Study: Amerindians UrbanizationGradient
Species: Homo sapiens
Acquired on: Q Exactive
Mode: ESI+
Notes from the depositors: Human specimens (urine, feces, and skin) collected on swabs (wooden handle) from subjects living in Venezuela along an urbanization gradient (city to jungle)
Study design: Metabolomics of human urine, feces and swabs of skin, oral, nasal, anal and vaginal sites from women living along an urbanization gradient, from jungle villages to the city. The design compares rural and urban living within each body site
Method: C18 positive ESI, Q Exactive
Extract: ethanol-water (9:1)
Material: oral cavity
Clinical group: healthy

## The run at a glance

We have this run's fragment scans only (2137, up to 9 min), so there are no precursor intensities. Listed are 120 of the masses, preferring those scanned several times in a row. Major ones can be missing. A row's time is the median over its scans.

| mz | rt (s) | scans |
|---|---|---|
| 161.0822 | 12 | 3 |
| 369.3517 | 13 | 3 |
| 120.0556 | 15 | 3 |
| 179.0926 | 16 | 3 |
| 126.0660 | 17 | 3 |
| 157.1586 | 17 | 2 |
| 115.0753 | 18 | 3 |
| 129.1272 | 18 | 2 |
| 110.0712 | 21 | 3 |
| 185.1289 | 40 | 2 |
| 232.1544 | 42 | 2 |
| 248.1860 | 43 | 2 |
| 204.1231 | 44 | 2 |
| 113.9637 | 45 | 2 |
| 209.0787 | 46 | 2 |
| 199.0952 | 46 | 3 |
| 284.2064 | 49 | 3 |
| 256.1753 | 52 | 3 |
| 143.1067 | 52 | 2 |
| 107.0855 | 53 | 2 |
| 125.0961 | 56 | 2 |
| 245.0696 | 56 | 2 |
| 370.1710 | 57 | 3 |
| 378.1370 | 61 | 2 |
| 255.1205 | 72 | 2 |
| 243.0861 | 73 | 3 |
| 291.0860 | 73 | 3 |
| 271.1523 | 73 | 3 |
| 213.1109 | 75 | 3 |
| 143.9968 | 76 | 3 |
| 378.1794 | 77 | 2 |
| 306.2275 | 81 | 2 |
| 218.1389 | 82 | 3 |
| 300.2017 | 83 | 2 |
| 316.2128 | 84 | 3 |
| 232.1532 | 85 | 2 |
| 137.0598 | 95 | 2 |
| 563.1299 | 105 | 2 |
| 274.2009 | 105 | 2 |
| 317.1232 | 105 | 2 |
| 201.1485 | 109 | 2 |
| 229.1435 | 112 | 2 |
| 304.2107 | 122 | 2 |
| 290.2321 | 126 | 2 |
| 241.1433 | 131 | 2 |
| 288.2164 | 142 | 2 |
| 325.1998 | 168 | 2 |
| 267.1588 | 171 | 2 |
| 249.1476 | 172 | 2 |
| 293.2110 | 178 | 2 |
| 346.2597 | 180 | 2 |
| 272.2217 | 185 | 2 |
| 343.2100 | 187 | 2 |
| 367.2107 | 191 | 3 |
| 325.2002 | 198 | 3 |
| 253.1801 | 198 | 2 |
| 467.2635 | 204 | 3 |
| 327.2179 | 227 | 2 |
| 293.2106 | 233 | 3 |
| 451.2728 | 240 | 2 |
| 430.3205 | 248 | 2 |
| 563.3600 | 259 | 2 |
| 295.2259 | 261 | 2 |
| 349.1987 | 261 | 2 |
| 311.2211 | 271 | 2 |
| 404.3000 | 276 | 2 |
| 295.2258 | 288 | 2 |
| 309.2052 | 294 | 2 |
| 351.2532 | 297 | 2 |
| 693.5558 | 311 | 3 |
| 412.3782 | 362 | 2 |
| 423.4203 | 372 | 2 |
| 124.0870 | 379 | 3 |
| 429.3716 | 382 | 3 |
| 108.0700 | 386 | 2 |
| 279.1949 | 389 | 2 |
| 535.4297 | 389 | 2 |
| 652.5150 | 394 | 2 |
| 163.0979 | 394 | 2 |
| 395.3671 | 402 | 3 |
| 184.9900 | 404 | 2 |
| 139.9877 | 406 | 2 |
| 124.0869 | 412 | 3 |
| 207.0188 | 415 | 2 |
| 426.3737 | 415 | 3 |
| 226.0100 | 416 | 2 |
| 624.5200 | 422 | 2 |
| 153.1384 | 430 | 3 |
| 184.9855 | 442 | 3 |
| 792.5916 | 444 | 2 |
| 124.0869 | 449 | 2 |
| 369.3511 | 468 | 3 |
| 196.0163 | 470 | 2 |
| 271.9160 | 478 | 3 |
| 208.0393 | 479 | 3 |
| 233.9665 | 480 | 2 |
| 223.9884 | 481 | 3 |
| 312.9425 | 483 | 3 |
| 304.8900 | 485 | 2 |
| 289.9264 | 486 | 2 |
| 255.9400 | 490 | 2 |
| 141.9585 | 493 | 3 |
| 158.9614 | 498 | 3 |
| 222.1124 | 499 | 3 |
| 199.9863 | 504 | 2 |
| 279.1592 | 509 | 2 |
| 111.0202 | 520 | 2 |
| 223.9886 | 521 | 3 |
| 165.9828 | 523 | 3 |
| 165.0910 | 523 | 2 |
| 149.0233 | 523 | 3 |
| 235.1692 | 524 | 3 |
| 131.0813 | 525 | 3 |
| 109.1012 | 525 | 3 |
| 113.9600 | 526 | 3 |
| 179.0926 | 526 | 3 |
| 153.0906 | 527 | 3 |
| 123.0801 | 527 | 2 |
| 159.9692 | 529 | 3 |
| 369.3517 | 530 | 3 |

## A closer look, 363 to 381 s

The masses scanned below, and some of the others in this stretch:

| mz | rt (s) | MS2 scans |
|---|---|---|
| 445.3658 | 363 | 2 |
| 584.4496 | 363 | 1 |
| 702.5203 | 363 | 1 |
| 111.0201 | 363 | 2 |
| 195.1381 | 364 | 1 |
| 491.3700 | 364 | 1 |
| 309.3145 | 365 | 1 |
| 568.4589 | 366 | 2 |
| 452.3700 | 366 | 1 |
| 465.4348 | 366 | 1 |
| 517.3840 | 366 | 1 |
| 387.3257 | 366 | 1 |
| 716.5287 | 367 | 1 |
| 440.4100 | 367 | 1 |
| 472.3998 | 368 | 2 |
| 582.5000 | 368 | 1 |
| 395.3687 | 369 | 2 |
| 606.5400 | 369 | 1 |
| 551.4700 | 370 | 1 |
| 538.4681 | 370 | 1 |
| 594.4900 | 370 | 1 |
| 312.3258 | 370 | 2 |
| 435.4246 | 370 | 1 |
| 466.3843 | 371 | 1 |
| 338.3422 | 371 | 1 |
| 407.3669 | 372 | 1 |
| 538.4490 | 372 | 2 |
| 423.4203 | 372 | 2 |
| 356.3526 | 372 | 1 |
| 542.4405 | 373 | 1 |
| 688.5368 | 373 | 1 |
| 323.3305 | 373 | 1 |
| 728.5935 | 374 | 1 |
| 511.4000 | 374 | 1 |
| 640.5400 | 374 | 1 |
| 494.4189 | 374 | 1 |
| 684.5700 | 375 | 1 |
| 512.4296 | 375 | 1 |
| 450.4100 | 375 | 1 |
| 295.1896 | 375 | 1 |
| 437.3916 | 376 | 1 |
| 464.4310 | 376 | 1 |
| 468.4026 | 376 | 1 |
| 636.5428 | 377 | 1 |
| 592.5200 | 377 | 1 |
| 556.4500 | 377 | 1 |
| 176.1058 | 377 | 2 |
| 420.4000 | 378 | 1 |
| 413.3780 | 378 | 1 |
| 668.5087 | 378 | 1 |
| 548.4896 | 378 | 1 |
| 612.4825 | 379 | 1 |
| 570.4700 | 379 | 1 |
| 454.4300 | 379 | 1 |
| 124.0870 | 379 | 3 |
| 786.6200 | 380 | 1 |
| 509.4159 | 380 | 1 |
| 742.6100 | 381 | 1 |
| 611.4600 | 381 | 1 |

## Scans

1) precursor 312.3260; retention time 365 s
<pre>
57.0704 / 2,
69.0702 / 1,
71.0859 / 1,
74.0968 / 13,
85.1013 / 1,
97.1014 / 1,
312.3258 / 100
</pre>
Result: [M+H]+ of C20H41NO; a weak lead is N,N-diethylhexadecanamide, CCCCCCCCCCCCCCCC(=O)N(CC)CC or something close to it. Likely class: Fatty Acyls.
Peaks:
57.0704: C4H9+
71.0859: C5H11+
74.0968: C4H12N+
85.1013: C6H13+
97.1014: C7H13+
312.3258: C20H42NO+ (precursor)

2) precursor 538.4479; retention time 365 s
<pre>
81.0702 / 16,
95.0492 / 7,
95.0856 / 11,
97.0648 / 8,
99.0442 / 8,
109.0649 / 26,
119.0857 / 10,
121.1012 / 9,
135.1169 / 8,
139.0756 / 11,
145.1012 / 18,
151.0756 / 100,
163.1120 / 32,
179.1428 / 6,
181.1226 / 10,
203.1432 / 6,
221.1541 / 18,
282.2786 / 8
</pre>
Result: Tentative composition C32H60NO5+. A better scan would help confirm this.
Peaks:
81.0702: C6H9+
95.0492: C6H7O+
95.0856: C7H11+
97.0648: C6H9O+
99.0442: C5H7O2+
109.0649: C7H9O+
119.0857: C9H11+
139.0756: C8H11O2+
145.1012: C11H13+
151.0756: C9H11O2+
163.1120: C11H15O+
179.1428: C12H19O+
181.1226: C11H17O2+
203.1432: C14H19O+
221.1541: C14H21O2+
282.2786: C18H36NO+

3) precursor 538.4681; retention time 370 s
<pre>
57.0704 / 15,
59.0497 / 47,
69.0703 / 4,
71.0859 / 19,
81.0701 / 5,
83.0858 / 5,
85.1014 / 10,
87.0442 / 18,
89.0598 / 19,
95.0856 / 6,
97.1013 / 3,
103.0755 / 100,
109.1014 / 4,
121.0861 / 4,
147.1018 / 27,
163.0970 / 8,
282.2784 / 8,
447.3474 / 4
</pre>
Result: Ion C29H64NO7+, likely [M+NH4]+ of C29H60O7; structure open. A better scan would help confirm this.
Chance of each structure for C29H60O7 [M+NH4]+:
CCCCCCCCCCCCCCCOCC(C)OCC(C)OCCOCCOCCOCCO: 0.26
CCCCCCCCCCCCCCOCC(C)OCC(C)OCC(C)OCCOCCOCCO: 0.06
CCCCCCCCCCCCCOCC(C)OCC(C)OCC(C)OCC(C)OCCOCCO: 0.04
not listed: 0.64
Peaks:
57.0704: C4H9+
59.0497: C3H7O+
69.0703: C5H9+
71.0859: C5H11+
81.0701: C6H9+
83.0858: C6H11+
85.1014: C6H13+
87.0442: C4H7O2+
95.0856: C7H11+
103.0755: C5H11O2+
147.1018: C7H15O3+
163.0970: C7H15O4+
282.2784: C18H36NO+

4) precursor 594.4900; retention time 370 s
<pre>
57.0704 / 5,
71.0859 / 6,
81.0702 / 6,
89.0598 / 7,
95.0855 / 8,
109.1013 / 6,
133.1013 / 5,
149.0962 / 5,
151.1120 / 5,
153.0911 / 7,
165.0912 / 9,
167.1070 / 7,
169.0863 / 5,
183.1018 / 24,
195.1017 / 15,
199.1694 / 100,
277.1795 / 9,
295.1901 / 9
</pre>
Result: By mass alone: 109.1013 C8H13+, 95.0855 C7H11+, 89.0598 C4H9O2+, 81.0702 C6H9+, 71.0859 C5H11+. Formula candidates: C39H64NO3+ 0.38. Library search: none.

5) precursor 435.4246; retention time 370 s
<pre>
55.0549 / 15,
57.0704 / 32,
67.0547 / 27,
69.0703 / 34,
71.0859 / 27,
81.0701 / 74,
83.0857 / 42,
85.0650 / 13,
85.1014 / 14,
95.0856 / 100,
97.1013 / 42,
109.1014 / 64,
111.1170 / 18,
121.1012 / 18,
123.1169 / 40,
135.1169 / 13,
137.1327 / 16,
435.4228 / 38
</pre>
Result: By mass alone: 137.1327 C10H17+, 123.1169 C9H15+, 111.1170 C8H15+, 109.1014 C8H13+, 97.1013 C7H13+, 95.0856 C7H11+, 85.1014 C6H13+, 85.0650 C5H9O+, 83.0857 C6H11+, 81.0701 C6H9+, 71.0859 C5H11+, 69.0703 C5H9+, 67.0547 C5H7+, 57.0704 C4H9+, 55.0549 C4H7+. Formula: undetermined. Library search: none.

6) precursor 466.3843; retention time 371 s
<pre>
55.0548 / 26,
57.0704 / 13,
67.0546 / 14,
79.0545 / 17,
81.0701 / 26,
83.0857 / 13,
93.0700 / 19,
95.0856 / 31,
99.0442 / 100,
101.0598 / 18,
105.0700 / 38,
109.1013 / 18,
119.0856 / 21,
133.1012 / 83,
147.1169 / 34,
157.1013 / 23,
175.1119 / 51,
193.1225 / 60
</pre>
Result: By mass alone: 157.1013 C12H13+, 147.1169 C11H15+, 119.0856 C9H11+, 109.1013 C8H13+, 105.0700 C8H9+, 95.0856 C7H11+, 93.0700 C7H9+, 83.0857 C6H11+, 81.0701 C6H9+, 79.0545 C6H7+, 67.0546 C5H7+, 57.0704 C4H9+, 55.0548 C4H7+. Formula: undetermined. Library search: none.

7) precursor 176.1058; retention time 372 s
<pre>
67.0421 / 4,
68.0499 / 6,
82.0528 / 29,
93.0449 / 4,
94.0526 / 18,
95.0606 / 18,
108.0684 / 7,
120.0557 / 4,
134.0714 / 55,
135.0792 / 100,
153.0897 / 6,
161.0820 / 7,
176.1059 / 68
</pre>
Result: By mass alone: 134.0714 C7H8N3+, 68.0499 C4H6N+. Formula: undetermined. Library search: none.

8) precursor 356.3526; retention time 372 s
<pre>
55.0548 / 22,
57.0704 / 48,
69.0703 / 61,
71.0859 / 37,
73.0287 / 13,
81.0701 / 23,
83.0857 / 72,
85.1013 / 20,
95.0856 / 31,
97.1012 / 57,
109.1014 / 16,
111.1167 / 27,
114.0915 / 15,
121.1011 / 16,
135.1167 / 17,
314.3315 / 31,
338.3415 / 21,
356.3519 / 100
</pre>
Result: Ion formula C22H46NO2+; adduct and structure open. Likely class: Fatty Acyls.
Peaks:
55.0548: C4H7+
57.0704: C4H9+
69.0703: C5H9+
71.0859: C5H11+
73.0287: C3H5O2+
81.0701: C6H9+
83.0857: C6H11+
85.1013: C6H13+
95.0856: C7H11+
97.1012: C7H13+
109.1014: C8H13+
111.1167: C8H15+
114.0915: C6H12NO+
338.3415: C22H44NO+
356.3519: C22H46NO2+ (precursor)

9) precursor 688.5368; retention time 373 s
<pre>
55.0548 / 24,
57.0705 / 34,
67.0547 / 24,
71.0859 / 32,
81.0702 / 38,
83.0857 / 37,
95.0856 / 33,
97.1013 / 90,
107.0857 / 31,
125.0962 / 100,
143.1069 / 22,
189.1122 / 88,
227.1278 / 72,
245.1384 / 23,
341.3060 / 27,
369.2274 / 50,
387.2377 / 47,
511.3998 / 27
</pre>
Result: Tentative composition C38H74NO9+.
Peaks:
55.0548: C4H7+
57.0705: C4H9+
67.0547: C5H7+
71.0859: C5H11+
81.0702: C6H9+
83.0857: C6H11+
95.0856: C7H11+
97.1013: C7H13+
107.0857: C8H11+
125.0962: C8H13O+
143.1069: C8H15O2+
189.1122: C9H17O4+
227.1278: C12H19O4+
245.1384: C12H21O5+
341.3060: C21H41O3+
369.2274: C20H33O6+
387.2377: C20H35O7+
511.3998: C30H55O6+

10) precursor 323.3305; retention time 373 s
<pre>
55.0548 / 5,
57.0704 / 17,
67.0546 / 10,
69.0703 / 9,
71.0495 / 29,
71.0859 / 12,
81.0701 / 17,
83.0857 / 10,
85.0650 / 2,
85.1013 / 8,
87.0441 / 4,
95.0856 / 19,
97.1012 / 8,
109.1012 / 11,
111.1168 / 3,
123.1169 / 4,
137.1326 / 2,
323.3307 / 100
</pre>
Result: Ion formula C22H43O+; adduct and structure open.
Peaks:
55.0548: C4H7+
57.0704: C4H9+
67.0546: C5H7+
69.0703: C5H9+
71.0495: C4H7O+
71.0859: C5H11+
81.0701: C6H9+
83.0857: C6H11+
85.0650: C5H9O+
85.1013: C6H13+
95.0856: C7H11+
97.1012: C7H13+
109.1012: C8H13+
111.1168: C8H15+
123.1169: C9H15+
137.1326: C10H17+
323.3307: C22H43O+ (precursor)

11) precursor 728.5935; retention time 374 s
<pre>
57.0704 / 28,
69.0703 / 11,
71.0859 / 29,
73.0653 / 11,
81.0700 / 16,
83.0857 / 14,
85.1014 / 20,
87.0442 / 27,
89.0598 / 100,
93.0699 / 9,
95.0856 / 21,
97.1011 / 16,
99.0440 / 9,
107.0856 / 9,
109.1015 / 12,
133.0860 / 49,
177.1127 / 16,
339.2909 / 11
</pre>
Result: By mass alone: 109.1015 C8H13+, 107.0856 C8H11+, 97.1011 C7H13+, 95.0856 C7H11+, 93.0699 C7H9+, 89.0598 C4H9O2+, 87.0442 C4H7O2+, 85.1014 C6H13+, 83.0857 C6H11+, 81.0700 C6H9+, 73.0653 C4H9O+, 71.0859 C5H11+, 69.0703 C5H9+, 57.0704 C4H9+. Possible markers: 89.0598 (polyethylene glycol unit). Formula: undetermined. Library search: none.

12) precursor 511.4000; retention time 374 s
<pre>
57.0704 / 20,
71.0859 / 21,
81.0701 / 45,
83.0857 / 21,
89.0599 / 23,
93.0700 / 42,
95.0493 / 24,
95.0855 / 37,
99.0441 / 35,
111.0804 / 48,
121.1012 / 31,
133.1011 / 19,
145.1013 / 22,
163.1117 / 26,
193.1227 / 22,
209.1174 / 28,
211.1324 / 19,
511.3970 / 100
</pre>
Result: Tentative composition C30H55O6+. This ion alone may not settle the call.
Peaks:
57.0704: C4H9+
71.0859: C5H11+
81.0701: C6H9+
83.0857: C6H11+
93.0700: C7H9+
95.0493: C6H7O+
95.0855: C7H11+
99.0441: C5H7O2+
111.0804: C7H11O+
145.1013: C11H13+
163.1117: C11H15O+
193.1227: C12H17O2+
209.1174: C12H17O3+
211.1324: C12H19O3+
511.3970: C30H55O6+ (precursor)

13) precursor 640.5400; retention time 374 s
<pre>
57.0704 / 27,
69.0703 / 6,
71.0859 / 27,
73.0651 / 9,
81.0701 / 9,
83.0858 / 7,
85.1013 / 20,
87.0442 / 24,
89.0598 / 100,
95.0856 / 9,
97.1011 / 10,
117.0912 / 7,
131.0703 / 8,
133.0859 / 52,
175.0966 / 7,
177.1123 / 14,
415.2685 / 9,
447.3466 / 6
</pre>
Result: [M+NH4]+ of C34H70O9; a weak lead is CCCCCCCCCCCCCCCCCCOCCOCCOCCOCCOCCOCCOCCOCCO or something close to it. Likely class: Organooxygen compounds.
Peaks:
57.0704: C4H9+
69.0703: C5H9+
71.0859: C5H11+
73.0651: C4H9O+
81.0701: C6H9+
83.0858: C6H11+
85.1013: C6H13+
87.0442: C4H7O2+
95.0856: C7H11+
97.1011: C7H13+
117.0912: C6H13O2+
131.0703: C6H11O3+
175.0966: C8H15O4+

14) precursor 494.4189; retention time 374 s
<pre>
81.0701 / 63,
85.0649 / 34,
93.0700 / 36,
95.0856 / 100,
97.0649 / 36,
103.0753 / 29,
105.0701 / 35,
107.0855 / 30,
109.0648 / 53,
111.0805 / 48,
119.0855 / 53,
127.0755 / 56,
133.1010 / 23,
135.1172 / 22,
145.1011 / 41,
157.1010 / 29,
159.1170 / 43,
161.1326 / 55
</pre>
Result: Tentative composition C30H56NO4+.
Peaks:
81.0701: C6H9+
85.0649: C5H9O+
93.0700: C7H9+
95.0856: C7H11+
97.0649: C6H9O+
103.0753: C5H11O2+
105.0701: C8H9+
107.0855: C8H11+
109.0648: C7H9O+
111.0805: C7H11O+
119.0855: C9H11+
127.0755: C7H11O2+
145.1011: C11H13+
157.1010: C12H13+
159.1170: C12H15+
161.1326: C12H17+

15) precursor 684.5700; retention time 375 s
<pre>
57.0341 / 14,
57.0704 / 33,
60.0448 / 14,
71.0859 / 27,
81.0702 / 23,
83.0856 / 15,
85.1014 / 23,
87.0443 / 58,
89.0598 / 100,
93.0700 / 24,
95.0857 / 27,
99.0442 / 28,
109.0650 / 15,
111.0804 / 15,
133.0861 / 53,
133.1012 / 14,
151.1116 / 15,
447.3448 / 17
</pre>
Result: By mass alone: 109.0650 C7H9O+, 99.0442 C5H7O2+, 95.0857 C7H11+, 93.0700 C7H9+, 89.0598 C4H9O2+, 87.0443 C4H7O2+, 85.1014 C6H13+, 83.0856 C6H11+, 81.0702 C6H9+, 71.0859 C5H11+, 60.0448 C2H6NO+, 57.0704 C4H9+, 57.0341 C3H5O+. Possible markers: 89.0598 (polyethylene glycol unit). Formula: undetermined. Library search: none.

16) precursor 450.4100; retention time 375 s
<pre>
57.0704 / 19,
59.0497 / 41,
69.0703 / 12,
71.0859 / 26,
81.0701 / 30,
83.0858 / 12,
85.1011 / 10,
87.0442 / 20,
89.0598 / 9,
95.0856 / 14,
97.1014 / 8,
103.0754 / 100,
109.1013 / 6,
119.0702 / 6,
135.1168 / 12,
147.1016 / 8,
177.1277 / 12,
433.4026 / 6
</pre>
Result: Tentative composition C32H52N+. This ion alone may not settle the call. Much of the strong signal is not assigned to this ion.

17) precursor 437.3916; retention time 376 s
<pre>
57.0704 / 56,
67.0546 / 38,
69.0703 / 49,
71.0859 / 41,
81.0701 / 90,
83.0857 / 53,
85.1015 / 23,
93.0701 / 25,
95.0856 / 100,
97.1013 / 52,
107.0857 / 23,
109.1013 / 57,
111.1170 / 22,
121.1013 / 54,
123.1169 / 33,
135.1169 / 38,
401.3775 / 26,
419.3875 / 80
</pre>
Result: By mass alone: 123.1169 C9H15+, 111.1170 C8H15+, 109.1013 C8H13+, 107.0857 C8H11+, 97.1013 C7H13+, 95.0856 C7H11+, 93.0701 C7H9+, 85.1015 C6H13+, 83.0857 C6H11+, 81.0701 C6H9+, 71.0859 C5H11+, 69.0703 C5H9+, 67.0546 C5H7+, 57.0704 C4H9+. Formula: undetermined. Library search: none.

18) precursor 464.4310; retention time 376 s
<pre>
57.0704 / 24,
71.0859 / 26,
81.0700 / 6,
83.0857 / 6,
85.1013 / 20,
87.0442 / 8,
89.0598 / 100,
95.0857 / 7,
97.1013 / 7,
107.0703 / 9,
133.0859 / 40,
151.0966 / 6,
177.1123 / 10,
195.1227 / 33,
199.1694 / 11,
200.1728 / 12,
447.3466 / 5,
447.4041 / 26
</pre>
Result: [M+NH4]+ of C26H54O5; a weak lead is 2-[2-[2-(2-octadecoxyethoxy)ethoxy]ethoxy]ethanol, CCCCCCCCCCCCCCCCCCOCCOCCOCCOCCO or something close to it. Likely class: Organooxygen compounds.
Peaks:
57.0704: C4H9+
71.0859: C5H11+
81.0700: C6H9+
83.0857: C6H11+
85.1013: C6H13+
87.0442: C4H7O2+
95.0857: C7H11+
97.1013: C7H13+
107.0703: C4H11O3+
151.0966: C6H15O4+
195.1227: C8H19O5+
199.1694: C12H23O2+
447.4041: C26H55O5+

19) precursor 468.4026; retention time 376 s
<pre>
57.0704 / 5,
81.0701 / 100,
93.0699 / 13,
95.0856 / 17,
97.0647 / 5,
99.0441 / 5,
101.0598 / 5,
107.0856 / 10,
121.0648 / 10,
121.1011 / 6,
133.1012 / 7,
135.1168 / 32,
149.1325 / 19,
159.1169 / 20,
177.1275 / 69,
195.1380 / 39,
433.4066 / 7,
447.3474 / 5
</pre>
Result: Ion C28H54NO4+, likely [M+NH4]+ of C28H50O4; structure open.
Peaks:
57.0704: C4H9+
81.0701: C6H9+
93.0699: C7H9+
95.0856: C7H11+
97.0647: C6H9O+
99.0441: C5H7O2+
101.0598: C5H9O2+
107.0856: C8H11+
121.0648: C8H9O+
149.1325: C11H17+
159.1169: C12H15+
177.1275: C12H17O+
195.1380: C12H19O2+

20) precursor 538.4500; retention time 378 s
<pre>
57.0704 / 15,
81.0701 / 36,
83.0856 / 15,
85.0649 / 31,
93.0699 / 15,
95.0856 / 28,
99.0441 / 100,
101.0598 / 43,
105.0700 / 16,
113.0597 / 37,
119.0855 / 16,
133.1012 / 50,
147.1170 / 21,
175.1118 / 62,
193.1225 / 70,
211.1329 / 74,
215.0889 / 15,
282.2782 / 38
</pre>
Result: Tentative composition C32H60NO5+. A better scan would help confirm this.
Peaks:
57.0704: C4H9+
81.0701: C6H9+
83.0856: C6H11+
85.0649: C5H9O+
93.0699: C7H9+
95.0856: C7H11+
99.0441: C5H7O2+
101.0598: C5H9O2+
105.0700: C8H9+
113.0597: C6H9O2+
119.0855: C9H11+
147.1170: C11H15+
175.1118: C12H15O+
193.1225: C12H17O2+
211.1329: C12H19O3+
282.2782: C18H36NO+

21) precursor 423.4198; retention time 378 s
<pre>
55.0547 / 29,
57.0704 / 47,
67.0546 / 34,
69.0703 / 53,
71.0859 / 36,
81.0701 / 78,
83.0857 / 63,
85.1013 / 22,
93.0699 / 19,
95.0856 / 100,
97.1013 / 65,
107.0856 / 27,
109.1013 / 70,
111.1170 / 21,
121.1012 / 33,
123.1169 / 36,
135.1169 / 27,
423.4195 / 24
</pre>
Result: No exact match. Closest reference: FA 22:1 ([M+H]+ 339.3258), shifted by +84.0939 (+C6H12). Ion C28H55O2+, neutral C28H54O2. Most simply C6H12 more (longer chain), position undetermined.
Peaks:
55.0547: C4H7+
57.0704: C4H9+
67.0546: C5H7+
69.0703: C5H9+
71.0859: C5H11+
81.0701: C6H9+
83.0857: C6H11+
85.1013: C6H13+
93.0699: C7H9+
95.0856: C7H11+
97.1013: C7H13+
107.0856: C8H11+
109.1013: C8H13+
111.1170: C8H15+
123.1169: C9H15+
423.4195: C28H55O2+ (precursor)

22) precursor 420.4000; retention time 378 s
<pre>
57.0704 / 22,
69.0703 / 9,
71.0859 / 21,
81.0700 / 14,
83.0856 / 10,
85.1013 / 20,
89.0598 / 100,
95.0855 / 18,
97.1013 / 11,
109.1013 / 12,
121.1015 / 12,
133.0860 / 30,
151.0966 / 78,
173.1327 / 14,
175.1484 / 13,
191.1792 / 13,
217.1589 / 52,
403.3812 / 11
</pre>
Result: By mass alone: 173.1327 C13H17+, 109.1013 C8H13+, 97.1013 C7H13+, 95.0855 C7H11+, 89.0598 C4H9O2+, 85.1013 C6H13+, 83.0856 C6H11+, 81.0700 C6H9+, 71.0859 C5H11+, 69.0703 C5H9+, 57.0704 C4H9+. Possible markers: 89.0598 (polyethylene glycol unit). Formula: undetermined. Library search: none.

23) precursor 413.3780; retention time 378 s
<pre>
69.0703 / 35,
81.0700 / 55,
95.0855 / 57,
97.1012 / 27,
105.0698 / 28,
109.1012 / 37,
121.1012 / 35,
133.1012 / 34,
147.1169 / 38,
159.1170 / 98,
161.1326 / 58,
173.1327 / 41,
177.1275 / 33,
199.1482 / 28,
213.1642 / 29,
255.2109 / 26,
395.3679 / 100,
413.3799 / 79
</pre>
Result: Level 3: related to the [M+H-H2O]+ ion of 7alpha-Hydroxycholesterol, CC(C)CCCC(C)C1CCC2C3C(O)C=C4CC(O)CCC4(C)C3CCC12C, with +C2H4 (+28.0313 Da). That gives C29H49O+.
Peaks:
69.0703: C5H9+
81.0700: C6H9+
95.0855: C7H11+
97.1012: C7H13+
105.0698: C8H9+
109.1012: C8H13+
147.1169: C11H15+
159.1170: C12H15+
161.1326: C12H17+
173.1327: C13H17+
177.1275: C12H17O+
199.1482: C15H19+
213.1642: C16H21+
255.2109: C19H27+
395.3679: C29H47+
413.3799: C29H49O+ (precursor)

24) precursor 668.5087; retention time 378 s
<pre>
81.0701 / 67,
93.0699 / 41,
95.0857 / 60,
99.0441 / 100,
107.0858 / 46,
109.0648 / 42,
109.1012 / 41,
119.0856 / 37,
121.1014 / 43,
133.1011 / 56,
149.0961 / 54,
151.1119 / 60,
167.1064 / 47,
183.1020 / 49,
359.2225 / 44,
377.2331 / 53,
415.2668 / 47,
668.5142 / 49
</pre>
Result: Ion C38H70NO8+, likely [M+NH4]+ of C38H66O8; structure open.
Peaks:
81.0701: C6H9+
93.0699: C7H9+
95.0857: C7H11+
99.0441: C5H7O2+
107.0858: C8H11+
109.0648: C7H9O+
109.1012: C8H13+
119.0856: C9H11+
149.0961: C10H13O+
151.1119: C10H15O+
167.1064: C10H15O2+
183.1020: C10H15O3+
359.2225: C22H31O4+
668.5142: C38H70NO8+ (precursor)

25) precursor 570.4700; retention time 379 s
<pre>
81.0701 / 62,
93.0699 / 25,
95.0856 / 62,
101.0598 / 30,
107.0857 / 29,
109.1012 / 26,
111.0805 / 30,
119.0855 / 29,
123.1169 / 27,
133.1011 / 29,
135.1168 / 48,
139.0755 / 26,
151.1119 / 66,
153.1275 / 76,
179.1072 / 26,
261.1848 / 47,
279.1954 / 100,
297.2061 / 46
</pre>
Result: Tentative composition C33H64NO6+.
Peaks:
81.0701: C6H9+
93.0699: C7H9+
95.0856: C7H11+
101.0598: C5H9O2+
107.0857: C8H11+
109.1012: C8H13+
111.0805: C7H11O+
119.0855: C9H11+
123.1169: C9H15+
139.0755: C8H11O2+
151.1119: C10H15O+
153.1275: C10H17O+
179.1072: C11H15O2+
261.1848: C17H25O2+
279.1954: C17H27O3+
297.2061: C17H29O4+

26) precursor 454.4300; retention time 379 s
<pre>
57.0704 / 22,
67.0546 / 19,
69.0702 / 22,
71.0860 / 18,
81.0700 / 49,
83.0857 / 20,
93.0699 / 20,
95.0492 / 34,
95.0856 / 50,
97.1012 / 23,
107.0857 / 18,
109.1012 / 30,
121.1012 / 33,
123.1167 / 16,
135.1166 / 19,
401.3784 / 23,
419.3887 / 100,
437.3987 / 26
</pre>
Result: By mass alone: 123.1167 C9H15+, 109.1012 C8H13+, 107.0857 C8H11+, 97.1012 C7H13+, 95.0856 C7H11+, 93.0699 C7H9+, 83.0857 C6H11+, 81.0700 C6H9+, 71.0860 C5H11+, 69.0702 C5H9+, 67.0546 C5H7+, 57.0704 C4H9+. Formula: undetermined. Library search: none.

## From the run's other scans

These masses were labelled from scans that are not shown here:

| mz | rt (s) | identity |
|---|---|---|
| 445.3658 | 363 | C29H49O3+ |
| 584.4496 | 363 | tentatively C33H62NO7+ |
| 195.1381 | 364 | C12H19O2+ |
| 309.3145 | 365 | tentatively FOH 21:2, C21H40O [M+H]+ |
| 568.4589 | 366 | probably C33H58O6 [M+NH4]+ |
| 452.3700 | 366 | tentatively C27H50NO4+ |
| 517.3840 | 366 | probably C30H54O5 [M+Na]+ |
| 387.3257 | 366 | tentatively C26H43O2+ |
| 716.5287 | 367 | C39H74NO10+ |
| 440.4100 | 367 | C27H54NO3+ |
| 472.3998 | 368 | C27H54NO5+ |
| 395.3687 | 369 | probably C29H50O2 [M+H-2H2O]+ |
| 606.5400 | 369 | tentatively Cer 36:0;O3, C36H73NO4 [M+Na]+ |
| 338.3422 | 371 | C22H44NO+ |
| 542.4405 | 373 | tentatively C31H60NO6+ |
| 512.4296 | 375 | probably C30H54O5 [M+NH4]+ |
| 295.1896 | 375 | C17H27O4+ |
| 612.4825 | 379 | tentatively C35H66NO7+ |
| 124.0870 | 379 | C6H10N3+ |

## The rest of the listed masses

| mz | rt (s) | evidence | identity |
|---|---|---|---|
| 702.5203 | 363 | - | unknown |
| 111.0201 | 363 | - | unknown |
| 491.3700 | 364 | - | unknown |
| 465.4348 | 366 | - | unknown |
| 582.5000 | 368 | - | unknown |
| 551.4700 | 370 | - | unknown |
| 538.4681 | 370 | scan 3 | probably C29H60O7 [M+NH4]+ |
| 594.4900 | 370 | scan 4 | unknown |
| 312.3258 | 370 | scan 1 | tentatively N,N-diethylhexadecanamide or an isomer, C20H41NO [M+H]+, usually a lab contaminant |
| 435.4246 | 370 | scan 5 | unknown |
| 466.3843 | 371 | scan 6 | unknown |
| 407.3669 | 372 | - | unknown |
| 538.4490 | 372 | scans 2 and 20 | tentatively C32H60NO5+ |
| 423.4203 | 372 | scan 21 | probably C28H54O2 [M+H]+ |
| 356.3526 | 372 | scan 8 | C22H46NO2+ |
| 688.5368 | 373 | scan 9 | tentatively C38H74NO9+ |
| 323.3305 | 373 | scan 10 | C22H43O+ |
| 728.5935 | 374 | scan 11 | unknown |
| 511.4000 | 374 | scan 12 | tentatively C30H55O6+ |
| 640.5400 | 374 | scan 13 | tentatively CCCCCCCCCCCCCCCCCCOCCOCCOCCOCCOCCOCCOCCOCCO or an isomer, C34H70O9 [M+NH4]+, usually a lab contaminant |
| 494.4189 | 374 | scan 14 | tentatively C30H56NO4+ |
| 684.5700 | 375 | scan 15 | unknown |
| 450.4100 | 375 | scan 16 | tentatively C32H52N+ (the spectrum may be mixed) |
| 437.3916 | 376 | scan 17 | unknown |
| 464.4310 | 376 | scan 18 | tentatively 2-[2-[2-(2-octadecoxyethoxy)ethoxy]ethoxy]ethanol or an isomer, C26H54O5 [M+NH4]+, usually a lab contaminant |
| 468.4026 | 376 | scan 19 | probably C28H50O4 [M+NH4]+ |
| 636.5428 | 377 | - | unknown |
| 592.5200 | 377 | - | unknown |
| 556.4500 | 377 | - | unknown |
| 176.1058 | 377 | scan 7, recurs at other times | unknown (perhaps background, or a peak's tail) |
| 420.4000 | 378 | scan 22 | unknown |
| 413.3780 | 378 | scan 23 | C29H49O+ |
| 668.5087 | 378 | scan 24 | probably C38H66O8 [M+NH4]+ |
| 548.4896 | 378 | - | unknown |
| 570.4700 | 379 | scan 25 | tentatively C33H64NO6+ |
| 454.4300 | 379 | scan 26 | unknown |
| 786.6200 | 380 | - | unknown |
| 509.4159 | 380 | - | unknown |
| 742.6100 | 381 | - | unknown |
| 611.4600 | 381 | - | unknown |